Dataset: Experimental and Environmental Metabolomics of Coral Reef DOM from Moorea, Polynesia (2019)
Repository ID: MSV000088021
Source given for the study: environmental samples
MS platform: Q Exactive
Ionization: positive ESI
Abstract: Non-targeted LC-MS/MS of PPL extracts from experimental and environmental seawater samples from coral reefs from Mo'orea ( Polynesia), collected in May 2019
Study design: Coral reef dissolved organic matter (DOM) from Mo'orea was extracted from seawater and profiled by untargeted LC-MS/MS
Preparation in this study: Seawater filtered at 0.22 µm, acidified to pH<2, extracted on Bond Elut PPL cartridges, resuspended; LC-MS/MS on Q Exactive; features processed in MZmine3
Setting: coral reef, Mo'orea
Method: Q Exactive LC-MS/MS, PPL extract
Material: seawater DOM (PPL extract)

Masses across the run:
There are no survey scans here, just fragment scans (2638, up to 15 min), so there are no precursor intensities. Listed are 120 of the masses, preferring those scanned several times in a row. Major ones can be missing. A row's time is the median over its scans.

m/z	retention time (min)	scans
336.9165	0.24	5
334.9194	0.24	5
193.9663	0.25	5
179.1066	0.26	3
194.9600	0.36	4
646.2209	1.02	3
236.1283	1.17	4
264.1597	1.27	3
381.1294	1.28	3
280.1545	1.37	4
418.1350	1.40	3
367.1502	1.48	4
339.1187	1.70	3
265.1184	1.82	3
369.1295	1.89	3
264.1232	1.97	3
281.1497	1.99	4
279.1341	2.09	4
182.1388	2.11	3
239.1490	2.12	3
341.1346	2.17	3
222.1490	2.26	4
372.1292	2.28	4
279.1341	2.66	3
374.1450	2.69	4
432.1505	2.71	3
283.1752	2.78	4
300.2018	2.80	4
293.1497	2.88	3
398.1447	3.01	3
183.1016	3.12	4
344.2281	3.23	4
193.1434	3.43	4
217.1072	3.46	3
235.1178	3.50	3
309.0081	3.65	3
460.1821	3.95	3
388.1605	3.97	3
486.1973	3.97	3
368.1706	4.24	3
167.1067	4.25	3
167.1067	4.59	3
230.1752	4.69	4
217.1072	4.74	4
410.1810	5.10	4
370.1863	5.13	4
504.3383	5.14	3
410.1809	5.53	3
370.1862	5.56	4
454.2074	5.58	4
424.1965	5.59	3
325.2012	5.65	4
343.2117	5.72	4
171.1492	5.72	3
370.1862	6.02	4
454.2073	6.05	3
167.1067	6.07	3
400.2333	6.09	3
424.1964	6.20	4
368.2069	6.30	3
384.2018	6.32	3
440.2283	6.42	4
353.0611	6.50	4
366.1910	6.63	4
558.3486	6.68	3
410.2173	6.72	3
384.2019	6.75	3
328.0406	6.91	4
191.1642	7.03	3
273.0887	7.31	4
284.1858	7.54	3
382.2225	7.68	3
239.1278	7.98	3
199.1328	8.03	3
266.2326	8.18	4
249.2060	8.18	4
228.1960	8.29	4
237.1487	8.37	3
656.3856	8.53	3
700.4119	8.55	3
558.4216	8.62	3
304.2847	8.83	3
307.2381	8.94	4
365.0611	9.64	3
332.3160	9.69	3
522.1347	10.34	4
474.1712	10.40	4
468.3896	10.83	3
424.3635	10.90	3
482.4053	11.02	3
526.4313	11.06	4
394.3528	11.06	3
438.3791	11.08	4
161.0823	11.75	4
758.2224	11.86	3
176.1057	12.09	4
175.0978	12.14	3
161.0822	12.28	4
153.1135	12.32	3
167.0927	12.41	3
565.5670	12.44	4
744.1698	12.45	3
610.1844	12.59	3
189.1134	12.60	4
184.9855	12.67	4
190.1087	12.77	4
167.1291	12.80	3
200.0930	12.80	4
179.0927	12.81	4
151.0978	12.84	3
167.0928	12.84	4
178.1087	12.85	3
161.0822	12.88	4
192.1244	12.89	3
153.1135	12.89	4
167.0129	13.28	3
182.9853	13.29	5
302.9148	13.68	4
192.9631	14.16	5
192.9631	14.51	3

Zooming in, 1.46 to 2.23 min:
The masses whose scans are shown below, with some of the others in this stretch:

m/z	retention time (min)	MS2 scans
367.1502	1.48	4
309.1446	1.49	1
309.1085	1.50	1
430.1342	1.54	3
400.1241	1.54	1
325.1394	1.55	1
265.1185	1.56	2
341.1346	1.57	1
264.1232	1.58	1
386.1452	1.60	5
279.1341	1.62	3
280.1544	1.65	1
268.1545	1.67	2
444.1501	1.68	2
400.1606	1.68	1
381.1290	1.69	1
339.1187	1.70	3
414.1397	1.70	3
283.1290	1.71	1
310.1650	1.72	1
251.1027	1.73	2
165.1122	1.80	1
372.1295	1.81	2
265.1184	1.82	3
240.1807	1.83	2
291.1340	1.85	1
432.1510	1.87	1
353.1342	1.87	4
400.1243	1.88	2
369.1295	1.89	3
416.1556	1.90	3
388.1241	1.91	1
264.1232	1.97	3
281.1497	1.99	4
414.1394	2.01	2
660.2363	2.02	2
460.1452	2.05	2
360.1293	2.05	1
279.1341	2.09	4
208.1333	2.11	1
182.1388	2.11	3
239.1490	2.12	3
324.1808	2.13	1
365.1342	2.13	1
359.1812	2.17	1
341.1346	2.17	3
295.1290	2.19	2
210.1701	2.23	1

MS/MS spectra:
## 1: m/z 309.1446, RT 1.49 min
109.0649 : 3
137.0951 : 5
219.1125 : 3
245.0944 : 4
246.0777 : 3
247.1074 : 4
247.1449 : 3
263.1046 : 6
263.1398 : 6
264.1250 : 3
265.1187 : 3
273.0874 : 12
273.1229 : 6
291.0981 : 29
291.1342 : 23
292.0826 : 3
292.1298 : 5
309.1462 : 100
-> The ion is C15H21N2O5+. A better scan would help confirm this.

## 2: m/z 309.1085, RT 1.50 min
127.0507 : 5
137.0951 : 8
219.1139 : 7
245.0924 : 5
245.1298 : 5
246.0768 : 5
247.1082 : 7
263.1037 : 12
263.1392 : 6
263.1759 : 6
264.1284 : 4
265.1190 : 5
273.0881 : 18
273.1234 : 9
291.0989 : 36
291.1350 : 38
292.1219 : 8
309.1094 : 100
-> Ion C14H17N2O6+, likely [M+H]+ of C14H16N2O6; structure open.

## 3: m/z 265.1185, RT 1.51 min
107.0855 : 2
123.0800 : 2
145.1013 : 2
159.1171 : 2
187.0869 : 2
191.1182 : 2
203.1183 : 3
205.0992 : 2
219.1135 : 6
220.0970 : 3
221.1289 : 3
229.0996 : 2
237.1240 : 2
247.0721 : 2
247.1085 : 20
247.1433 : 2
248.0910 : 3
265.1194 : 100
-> The ion is C13H17N2O4+. Estimated probability 1.00.
Peaks: 107.0855 C8H11+; 123.0800 C8H11O+; 145.1013 C11H13+; 159.1171 C12H15+; 187.0869 C11H11N2O+ (loss of C2H6O3); 191.1182 C11H15N2O+ (loss of C2H2O3); 203.1183 C12H15N2O+ (loss of CH2O3); 219.1135 C12H15N2O2+ (loss of CH2O2); 220.0970 C12H14NO3+ (loss of CH3NO); 221.1289 C12H17N2O2+ (loss of CO2); 237.1240 C12H17N2O3+ (loss of CO); 247.1085 C13H15N2O3+ (loss of H2O); 248.0910 C13H14NO4+ (loss of NH3); 265.1194 precursor

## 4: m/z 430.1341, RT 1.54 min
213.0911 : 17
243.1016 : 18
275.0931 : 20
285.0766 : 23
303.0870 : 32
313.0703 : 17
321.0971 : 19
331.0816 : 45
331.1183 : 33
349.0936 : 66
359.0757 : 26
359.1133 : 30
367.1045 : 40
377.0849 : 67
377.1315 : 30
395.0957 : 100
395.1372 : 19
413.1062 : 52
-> The ion is C18H24NO11+.

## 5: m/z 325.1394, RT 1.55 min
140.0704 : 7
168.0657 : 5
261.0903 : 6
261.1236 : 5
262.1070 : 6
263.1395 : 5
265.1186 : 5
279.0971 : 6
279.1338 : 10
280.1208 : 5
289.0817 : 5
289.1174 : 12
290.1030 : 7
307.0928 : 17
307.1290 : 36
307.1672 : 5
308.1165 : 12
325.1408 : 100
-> The ion is C15H21N2O6+. Estimated probability 0.99.
Peaks: 140.0704 C7H10NO2+; 168.0657 C8H10NO3+; 261.1236 C14H17N2O3+ (loss of CH2O2 + H2O); 262.1070 C14H16NO4+ (loss of CH5NO2); 263.1395 C14H19N2O3+ (loss of CH2O3); 265.1186 C13H17N2O4+ (loss of C2H4O2); 279.0971 C13H15N2O5+ (loss of C2H6O); 279.1338 C14H19N2O4+ (loss of CH2O2); 290.1030 C15H16NO5+ (loss of H2O + NH3); 307.1290 C15H19N2O5+ (loss of H2O); 325.1408 precursor

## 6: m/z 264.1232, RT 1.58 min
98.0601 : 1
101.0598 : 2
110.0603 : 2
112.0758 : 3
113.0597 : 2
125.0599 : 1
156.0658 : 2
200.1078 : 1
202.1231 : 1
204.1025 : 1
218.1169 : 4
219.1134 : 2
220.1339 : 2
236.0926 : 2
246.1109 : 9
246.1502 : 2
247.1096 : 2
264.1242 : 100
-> The ion is C14H18NO4+. Estimated probability 0.99.
Peaks: 98.0601 C5H8NO+; 101.0598 C5H9O2+; 110.0603 C6H8NO+; 112.0758 C6H10NO+; 113.0597 C6H9O2+; 125.0599 C7H9O2+; 156.0658 C7H10NO3+; 200.1078 C13H14NO+ (loss of CH2O2 + H2O); 202.1231 C13H16NO+ (loss of CH2O3); 204.1025 C12H14NO2+ (loss of C2H4O2); 218.1169 C13H16NO2+ (loss of CH2O2); 220.1339 C13H18NO2+ (loss of CO2); 236.0926 C12H14NO4+ (loss of C2H4); 264.1242 precursor

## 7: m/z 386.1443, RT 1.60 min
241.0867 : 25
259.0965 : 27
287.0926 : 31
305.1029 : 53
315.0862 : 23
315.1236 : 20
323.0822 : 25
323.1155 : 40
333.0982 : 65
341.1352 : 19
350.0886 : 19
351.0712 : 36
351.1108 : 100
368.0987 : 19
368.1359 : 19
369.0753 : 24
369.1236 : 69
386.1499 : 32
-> The ion is C17H24NO9+. A better scan would help confirm this.

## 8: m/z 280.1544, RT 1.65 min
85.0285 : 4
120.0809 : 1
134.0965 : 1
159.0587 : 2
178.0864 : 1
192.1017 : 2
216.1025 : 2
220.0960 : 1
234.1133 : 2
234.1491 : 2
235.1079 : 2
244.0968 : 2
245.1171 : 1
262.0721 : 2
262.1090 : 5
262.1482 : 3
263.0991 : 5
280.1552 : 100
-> The ion is C15H22NO4+. Estimated probability 0.95.
Peaks: 85.0285 C4H5O2+; 120.0809 C8H10N+; 134.0965 C9H12N+; 178.0864 C10H12NO2+; 192.1017 C11H14NO2+ (loss of C4H8O2); 216.1025 C13H14NO2+; 234.1133 C13H16NO3+ (loss of C2H6O); 234.1491 C14H20NO2+ (loss of CH2O2); 245.1171 C15H17O3+ (loss of H2O + NH3); 280.1552 precursor

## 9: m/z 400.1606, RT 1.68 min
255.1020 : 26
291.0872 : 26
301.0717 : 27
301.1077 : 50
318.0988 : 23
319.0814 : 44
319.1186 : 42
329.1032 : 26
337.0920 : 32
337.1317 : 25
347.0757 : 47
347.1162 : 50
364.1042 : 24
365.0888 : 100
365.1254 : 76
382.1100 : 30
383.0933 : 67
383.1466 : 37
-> The ion is C18H26NO9+. A better scan would help confirm this.

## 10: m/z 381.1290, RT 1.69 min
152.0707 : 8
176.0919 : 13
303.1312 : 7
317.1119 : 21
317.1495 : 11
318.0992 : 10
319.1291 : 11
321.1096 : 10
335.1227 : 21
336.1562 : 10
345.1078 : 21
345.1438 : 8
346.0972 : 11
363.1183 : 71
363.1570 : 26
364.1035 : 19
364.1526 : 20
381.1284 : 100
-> The ion is C17H21N2O8+.

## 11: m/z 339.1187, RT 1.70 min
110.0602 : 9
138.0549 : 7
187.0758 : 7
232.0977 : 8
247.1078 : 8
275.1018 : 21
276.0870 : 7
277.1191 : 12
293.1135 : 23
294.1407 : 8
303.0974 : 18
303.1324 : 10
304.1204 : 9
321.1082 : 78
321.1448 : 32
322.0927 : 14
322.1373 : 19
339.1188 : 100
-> Ion C15H19N2O7+, likely [M+H]+ of C15H18N2O7; structure open. Estimated probability 0.85.
Peaks: 110.0602 C6H8NO+; 138.0549 C7H8NO2+; 187.0758 C12H11O2+; 232.0977 C13H14NO3+; 247.1078 C13H15N2O3+ (loss of C2H4O4); 275.1018 C14H15N2O4+ (loss of CH2O2 + H2O); 276.0870 C14H14NO5+ (loss of CH5NO2); 277.1191 C14H17N2O4+ (loss of CH2O3); 293.1135 C14H17N2O5+ (loss of CH2O2); 303.0974 C15H15N2O5+ (loss of 2 H2O); 321.1082 C15H17N2O6+ (loss of H2O); 322.0927 C15H16NO7+ (loss of NH3); 339.1188 precursor

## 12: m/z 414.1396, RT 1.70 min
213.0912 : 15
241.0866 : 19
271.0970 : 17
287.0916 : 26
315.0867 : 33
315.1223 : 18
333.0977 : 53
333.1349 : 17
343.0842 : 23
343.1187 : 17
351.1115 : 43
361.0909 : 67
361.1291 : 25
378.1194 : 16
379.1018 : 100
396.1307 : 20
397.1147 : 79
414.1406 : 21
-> Ion C18H24NO10+, likely [M+NH4]+ of C18H20O10; structure open. Estimated probability 0.86.
Peaks: 213.0912 C14H13O2+; 241.0866 C15H13O3+; 271.0970 C16H15O4+; 287.0916 C16H15O5+; 315.0867 C17H15O6+; 333.0977 C17H17O7+; 378.1194 C18H20NO8+ (loss of 2 H2O); 379.1018 C18H19O9+ (loss of H2O + NH3); 414.1406 precursor

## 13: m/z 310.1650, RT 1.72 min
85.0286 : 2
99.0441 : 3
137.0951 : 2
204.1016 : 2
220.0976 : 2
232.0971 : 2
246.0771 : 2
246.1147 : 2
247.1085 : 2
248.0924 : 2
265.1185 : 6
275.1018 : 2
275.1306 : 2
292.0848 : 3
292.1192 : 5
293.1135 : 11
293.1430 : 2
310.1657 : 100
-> Ion formula probably C16H24NO5+. This ion alone may not settle the call.

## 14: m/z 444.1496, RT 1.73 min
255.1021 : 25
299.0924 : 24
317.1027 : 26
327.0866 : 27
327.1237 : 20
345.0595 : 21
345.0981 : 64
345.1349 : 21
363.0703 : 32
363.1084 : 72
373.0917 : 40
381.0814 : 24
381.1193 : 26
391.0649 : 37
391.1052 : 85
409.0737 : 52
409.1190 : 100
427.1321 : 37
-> Ion C19H26NO11+, likely [M+NH4]+ of C19H22O11; structure open. Estimated probability 0.91.
Peaks: 255.1021 C16H15O3+; 299.0924 C17H15O5+; 317.1027 C17H17O6+; 327.0866 C18H15O6+; 345.0981 C18H17O7+; 363.0703 C17H15O9+; 363.1084 C18H19O8+; 373.0917 C19H17O8+; 381.0814 C17H17O10+; 381.1193 C18H21O9+ (loss of CH5NO2)

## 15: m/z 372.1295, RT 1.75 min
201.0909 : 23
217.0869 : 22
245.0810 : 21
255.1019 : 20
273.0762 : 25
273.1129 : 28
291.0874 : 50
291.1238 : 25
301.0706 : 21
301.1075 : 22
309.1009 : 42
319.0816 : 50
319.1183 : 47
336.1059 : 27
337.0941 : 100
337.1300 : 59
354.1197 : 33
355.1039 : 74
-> The ion is C16H22NO9+.

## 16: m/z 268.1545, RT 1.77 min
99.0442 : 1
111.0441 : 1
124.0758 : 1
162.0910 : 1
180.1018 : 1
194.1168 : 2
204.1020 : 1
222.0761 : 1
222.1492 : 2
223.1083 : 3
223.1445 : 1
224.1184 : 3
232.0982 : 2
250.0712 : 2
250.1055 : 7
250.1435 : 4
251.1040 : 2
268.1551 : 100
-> Ion C14H22NO4+, likely [M+H]+ of C14H21NO4; structure open. A better scan would help confirm this. Estimated probability 0.75.
Peaks: 99.0442 C5H7O2+; 111.0441 C6H7O2+; 124.0758 C7H10NO+; 162.0910 C10H12NO+; 180.1018 C10H14NO2+ (loss of C4H8O2); 194.1168 C11H16NO2+ (loss of C3H6O2); 204.1020 C12H14NO2+; 222.1492 C13H20NO2+ (loss of CH2O2); 250.1435 C14H20NO3+ (loss of H2O); 268.1551 precursor

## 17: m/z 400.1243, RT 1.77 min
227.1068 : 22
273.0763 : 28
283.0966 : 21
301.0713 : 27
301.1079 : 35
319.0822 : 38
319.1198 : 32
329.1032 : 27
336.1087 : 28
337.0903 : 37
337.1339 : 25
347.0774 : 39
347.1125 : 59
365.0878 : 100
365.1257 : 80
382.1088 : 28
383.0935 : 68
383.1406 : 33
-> Ion formula probably C17H22NO10+. Estimated probability 0.85.
Peaks: 227.1068 C15H15O2+; 273.0763 C15H13O5+; 301.0713 C16H13O6+; 319.0822 C16H15O7+; 336.1087 C16H18NO7+ (loss of CH2O2 + H2O); 347.0774 C17H15O8+ (loss of 2 H2O + NH3); 365.0878 C17H17O9+ (loss of H2O + NH3)

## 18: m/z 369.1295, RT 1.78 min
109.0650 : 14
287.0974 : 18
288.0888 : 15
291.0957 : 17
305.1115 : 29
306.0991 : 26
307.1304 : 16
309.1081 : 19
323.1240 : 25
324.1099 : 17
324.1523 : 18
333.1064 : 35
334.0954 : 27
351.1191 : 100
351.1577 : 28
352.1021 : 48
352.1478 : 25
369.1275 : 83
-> The ion is C16H21N2O8+. A better scan would help confirm this. Estimated probability 0.92.
Peaks: 109.0650 C7H9O+; 291.0957 C11H17NO8+•; 305.1115 C12H19NO8+•; 309.1081 C14H17N2O6+ (loss of C2H4O2); 323.1240 C15H19N2O6+ (loss of CH2O2); 351.1191 C16H19N2O7+ (loss of H2O); 352.1021 C16H18NO8+ (loss of NH3); 369.1275 precursor

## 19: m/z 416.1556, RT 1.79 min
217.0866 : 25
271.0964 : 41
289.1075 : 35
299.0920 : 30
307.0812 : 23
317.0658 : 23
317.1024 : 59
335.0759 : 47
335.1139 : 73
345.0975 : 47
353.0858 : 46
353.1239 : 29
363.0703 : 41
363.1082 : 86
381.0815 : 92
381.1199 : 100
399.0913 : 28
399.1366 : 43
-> Ion C18H26NO10+, likely [M+NH4]+ of C18H22O10; structure open. Estimated probability 0.97.
Peaks: 217.0866 C13H13O3+; 271.0964 C16H15O4+; 289.1075 C16H17O5+; 299.0920 C17H15O5+; 307.0812 C15H15O7+; 317.0658 C16H13O7+; 317.1024 C17H17O6+; 335.0759 C16H15O8+; 345.0975 C18H17O7+; 353.1239 C17H21O8+ (loss of CH5NO2); 363.1082 C18H19O8+ (loss of 2 H2O + NH3)

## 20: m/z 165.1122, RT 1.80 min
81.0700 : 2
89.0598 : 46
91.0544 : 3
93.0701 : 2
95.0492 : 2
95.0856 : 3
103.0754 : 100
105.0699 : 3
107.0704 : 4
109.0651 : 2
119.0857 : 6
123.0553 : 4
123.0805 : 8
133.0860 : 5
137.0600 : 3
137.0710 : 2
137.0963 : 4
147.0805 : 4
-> [M+H]+ of C7H16O4, probably Triethylene glycol monomethyl ether, COCCOCCOCCO. Estimated probability 0.72.
Peaks: 89.0598 C4H9O2+ (loss of C3H8O2); 103.0754 C5H11O2+ (*CCOCCOC); 107.0704 C4H11O3+ (*OCCOCCO); 133.0860 C6H13O3+ (loss of CH4O)
Ranked candidates for C7H16O4 [M+H]+: Triethylene glycol monomethyl ether, COCCOCCOCCO (0.72); none of these (0.28)

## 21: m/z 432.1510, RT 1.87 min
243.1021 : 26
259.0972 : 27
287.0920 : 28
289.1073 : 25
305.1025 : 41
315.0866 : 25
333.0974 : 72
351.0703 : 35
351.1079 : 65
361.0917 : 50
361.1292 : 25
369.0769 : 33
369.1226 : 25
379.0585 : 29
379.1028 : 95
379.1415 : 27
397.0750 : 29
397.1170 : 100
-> Ion C18H26NO11+, likely [M+NH4]+ of C18H22O11; structure open. Estimated probability 0.95.
Peaks: 243.1021 C15H15O3+; 259.0972 C15H15O4+; 287.0920 C16H15O5+; 289.1073 C16H17O5+; 305.1025 C16H17O6+; 315.0866 C17H15O6+; 333.0974 C17H17O7+; 351.0703 C16H15O9+; 351.1079 C17H19O8+; 361.0917 C18H17O8+; 379.1028 C18H19O9+ (loss of 2 H2O + NH3)

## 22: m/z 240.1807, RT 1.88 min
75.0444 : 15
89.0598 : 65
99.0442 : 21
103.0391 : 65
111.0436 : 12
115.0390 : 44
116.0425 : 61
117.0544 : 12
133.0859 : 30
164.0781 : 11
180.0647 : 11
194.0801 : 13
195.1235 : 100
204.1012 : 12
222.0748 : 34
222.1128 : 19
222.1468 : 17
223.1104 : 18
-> Ion C10H26NO5+, likely [M+NH4]+ of C10H22O5; structure open. Estimated probability 0.83.
Peaks: 75.0444 C3H7O2+; 89.0598 C4H9O2+; 99.0442 C5H7O2+; 103.0391 C4H7O3+; 111.0436 C6H7O2+; 115.0390 C5H7O3+; 117.0544 C5H9O3+; 195.1235 C8H19O5+ (loss of C2H7N)

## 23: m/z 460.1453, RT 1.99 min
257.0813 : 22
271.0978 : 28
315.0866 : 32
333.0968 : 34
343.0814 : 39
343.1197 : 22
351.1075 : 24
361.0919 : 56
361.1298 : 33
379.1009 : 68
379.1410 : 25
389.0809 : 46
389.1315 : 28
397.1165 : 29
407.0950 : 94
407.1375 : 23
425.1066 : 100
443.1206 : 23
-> The ion is C19H26NO12+. A better scan would help confirm this.

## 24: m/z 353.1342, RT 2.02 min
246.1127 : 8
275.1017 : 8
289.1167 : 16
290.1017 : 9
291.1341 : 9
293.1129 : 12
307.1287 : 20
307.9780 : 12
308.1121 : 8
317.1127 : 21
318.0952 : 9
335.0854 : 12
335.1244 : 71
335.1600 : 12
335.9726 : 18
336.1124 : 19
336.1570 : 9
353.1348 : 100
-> Ion formula probably C16H21N2O7+. Estimated probability 0.60.
Peaks: 246.1127 C14H16NO3+; 289.1167 C12H19NO7+•; 290.1017 C15H16NO5+ (loss of CH5NO2); 291.1341 C15H19N2O4+ (loss of CH2O3); 293.1129 C14H17N2O5+ (loss of C2H4O2); 307.1287 C15H19N2O5+ (loss of CH2O2); 308.1121 C15H18NO6+ (loss of CH3NO); 317.1127 C16H17N2O5+ (loss of 2 H2O); 335.1244 C16H19N2O6+ (loss of H2O); 353.1348 precursor

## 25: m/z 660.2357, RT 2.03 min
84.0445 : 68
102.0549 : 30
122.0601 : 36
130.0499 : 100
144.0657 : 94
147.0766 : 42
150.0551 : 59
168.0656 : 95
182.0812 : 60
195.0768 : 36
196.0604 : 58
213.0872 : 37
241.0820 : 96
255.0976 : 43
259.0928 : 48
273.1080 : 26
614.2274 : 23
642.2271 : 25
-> Ion C26H38N5O15+, likely [M+H]+ of C26H37N5O15; structure open. Estimated probability 0.89.
Peaks: 84.0445 C4H6NO+; 102.0549 C4H8NO2+; 122.0601 C7H8NO+; 130.0499 C5H8NO3+; 144.0657 C6H10NO3+; 147.0766 C5H11N2O3+; 150.0551 C8H8NO2+; 168.0656 C8H10NO3+; 182.0812 C9H12NO3+; 195.0768 C9H11N2O3+; 196.0604 C9H10NO4+; 213.0872 C9H13N2O4+; 241.0820 C10H13N2O5+; 255.0976 C11H15N2O5+; 259.0928 C10H15N2O6+; 273.1080 C11H17N2O6+; 642.2271 C26H36N5O14+ (loss of H2O)

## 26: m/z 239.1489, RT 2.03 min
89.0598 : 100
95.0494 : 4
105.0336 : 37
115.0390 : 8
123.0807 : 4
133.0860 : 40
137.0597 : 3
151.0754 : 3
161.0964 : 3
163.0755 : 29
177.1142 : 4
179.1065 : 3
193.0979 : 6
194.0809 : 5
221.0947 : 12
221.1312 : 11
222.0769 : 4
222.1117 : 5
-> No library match. Tentative formulas, best first: C10H23O6+ 0.61. The first would be C10H22O6 as [M+H]+. If C10H23O6+: assigned ions: 133.0860 C6H13O3+, 115.0390 C5H7O3+, 105.0336 C7H5O+, 95.0494 C6H7O+, 89.0598 C4H9O2+.

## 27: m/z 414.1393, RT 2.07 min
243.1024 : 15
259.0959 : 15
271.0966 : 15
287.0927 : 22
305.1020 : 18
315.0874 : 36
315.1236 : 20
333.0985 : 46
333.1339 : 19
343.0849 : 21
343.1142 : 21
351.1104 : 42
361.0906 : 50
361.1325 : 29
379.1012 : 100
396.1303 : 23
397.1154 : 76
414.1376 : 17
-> The ion is C18H24NO10+.

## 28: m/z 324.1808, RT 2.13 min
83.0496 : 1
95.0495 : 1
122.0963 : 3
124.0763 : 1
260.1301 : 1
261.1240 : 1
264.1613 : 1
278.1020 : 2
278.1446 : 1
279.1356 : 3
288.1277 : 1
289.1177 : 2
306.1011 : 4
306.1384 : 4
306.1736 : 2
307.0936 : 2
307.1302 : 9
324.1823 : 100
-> Ion formula probably C17H26NO5+. A better scan would help confirm this.

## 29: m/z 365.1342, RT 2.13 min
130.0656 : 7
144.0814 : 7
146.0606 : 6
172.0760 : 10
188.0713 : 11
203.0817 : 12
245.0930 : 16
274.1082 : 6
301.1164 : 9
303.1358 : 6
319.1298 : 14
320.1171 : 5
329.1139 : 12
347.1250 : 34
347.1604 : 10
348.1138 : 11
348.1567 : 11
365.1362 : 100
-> Ion C17H21N2O7+, likely [M+H]+ of C17H20N2O7; structure open. Estimated probability 0.83.
Peaks: 130.0656 C9H8N+; 144.0814 C10H10N+; 146.0606 C9H8NO+; 172.0760 C11H10NO+; 188.0713 C11H10NO2+; 203.0817 C11H11N2O2+; 245.0930 C13H13N2O3+; 274.1082 C15H16NO4+ (loss of C2H5NO3); 301.1164 C13H19NO7+•; 319.1298 C16H19N2O5+ (loss of CH2O2); 329.1139 C17H17N2O5+ (loss of 2 H2O); 347.1250 C17H19N2O6+ (loss of H2O); 365.1362 precursor
Ranked candidates for C17H20N2O7 [M+H]+: O=CC(O)C(O)C(O)C(O)C1NC(C(=O)O)Cc2c1[nH]c1ccccc21 (in silico) (0.19); CC(=O)c1cc(=O)[nH]c2cc(NC(C=O)C(O)C(O)C(O)CO)ccc12 (0.03); none of these (0.78)

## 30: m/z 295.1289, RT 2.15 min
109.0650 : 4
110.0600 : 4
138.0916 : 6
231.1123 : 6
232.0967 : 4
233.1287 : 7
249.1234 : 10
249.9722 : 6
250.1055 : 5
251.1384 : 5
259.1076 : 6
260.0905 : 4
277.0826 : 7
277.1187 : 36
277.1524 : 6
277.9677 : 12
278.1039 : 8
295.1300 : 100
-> Ion C14H19N2O5+, likely [M+H]+ of C14H18N2O5; structure open. Estimated probability 0.76.
Peaks: 109.0650 C7H9O+; 110.0600 C6H8NO+; 138.0916 C8H12NO+; 231.1123 C13H15N2O2+ (loss of CH2O2 + H2O); 232.0967 C13H14NO3+ (loss of CH5NO2); 233.1287 C13H17N2O2+ (loss of CH2O3); 249.1234 C13H17N2O3+ (loss of CH2O2); 251.1384 C13H19N2O3+ (loss of CO2); 259.1076 C14H15N2O3+ (loss of 2 H2O); 277.1187 C14H17N2O4+ (loss of H2O); 295.1300 precursor

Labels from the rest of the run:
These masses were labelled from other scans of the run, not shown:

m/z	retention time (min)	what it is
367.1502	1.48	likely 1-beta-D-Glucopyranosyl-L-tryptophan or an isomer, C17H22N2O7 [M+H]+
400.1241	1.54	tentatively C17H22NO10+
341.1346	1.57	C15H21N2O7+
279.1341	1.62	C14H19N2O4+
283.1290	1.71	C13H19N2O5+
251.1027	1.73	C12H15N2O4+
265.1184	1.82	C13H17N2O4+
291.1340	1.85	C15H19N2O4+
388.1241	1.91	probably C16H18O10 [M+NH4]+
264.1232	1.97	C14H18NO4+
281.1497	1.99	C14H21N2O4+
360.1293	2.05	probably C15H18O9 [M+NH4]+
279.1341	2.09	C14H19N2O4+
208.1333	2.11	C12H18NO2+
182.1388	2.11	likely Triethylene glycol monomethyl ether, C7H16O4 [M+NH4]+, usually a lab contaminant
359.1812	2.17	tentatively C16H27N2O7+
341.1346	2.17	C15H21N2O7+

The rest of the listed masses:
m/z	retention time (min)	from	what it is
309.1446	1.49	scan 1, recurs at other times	probably C15H21N2O5+ (perhaps background, or a peak's tail)
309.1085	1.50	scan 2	probably C14H16N2O6 [M+H]+
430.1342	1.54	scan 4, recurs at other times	probably C18H24NO11+ (perhaps background, or a peak's tail)
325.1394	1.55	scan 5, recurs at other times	C15H21N2O6+ (perhaps background, or a peak's tail)
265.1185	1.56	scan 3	C13H17N2O4+
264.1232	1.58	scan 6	C14H18NO4+
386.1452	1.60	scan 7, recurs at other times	probably C17H24NO9+ (perhaps background, or a peak's tail)
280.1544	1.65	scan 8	C15H22NO4+
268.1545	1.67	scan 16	probably C14H21NO4 [M+H]+
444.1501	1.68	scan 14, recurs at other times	probably C19H22O11 [M+NH4]+ (perhaps background, or a peak's tail)
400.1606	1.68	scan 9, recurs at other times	probably C18H26NO9+ (perhaps background, or a peak's tail)
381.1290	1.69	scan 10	probably C17H21N2O8+
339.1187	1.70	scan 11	probably C15H18N2O7 [M+H]+
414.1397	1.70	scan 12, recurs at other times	probably C18H20O10 [M+NH4]+ (perhaps background, or a peak's tail)
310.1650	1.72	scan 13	tentatively C16H24NO5+
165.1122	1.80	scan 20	likely Triethylene glycol monomethyl ether, C7H16O4 [M+H]+, usually a lab contaminant
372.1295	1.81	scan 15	probably C16H22NO9+
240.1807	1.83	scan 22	probably C10H22O5 [M+NH4]+
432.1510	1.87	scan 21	probably C18H22O11 [M+NH4]+
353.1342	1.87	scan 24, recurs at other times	tentatively C16H21N2O7+ (perhaps background, or a peak's tail)
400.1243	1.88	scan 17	tentatively C17H22NO10+
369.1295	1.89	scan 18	probably C16H21N2O8+
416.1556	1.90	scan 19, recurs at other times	probably C18H22O10 [M+NH4]+ (perhaps background, or a peak's tail)
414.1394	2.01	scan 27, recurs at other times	probably C18H24NO10+ (perhaps background, or a peak's tail)
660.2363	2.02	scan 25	probably C26H37N5O15 [M+H]+
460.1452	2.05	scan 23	probably C19H26NO12+
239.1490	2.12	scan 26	not assigned
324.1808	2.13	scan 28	tentatively C17H26NO5+
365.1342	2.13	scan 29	probably C17H20N2O7 [M+H]+
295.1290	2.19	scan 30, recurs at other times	probably C14H18N2O5 [M+H]+ (perhaps background, or a peak's tail)
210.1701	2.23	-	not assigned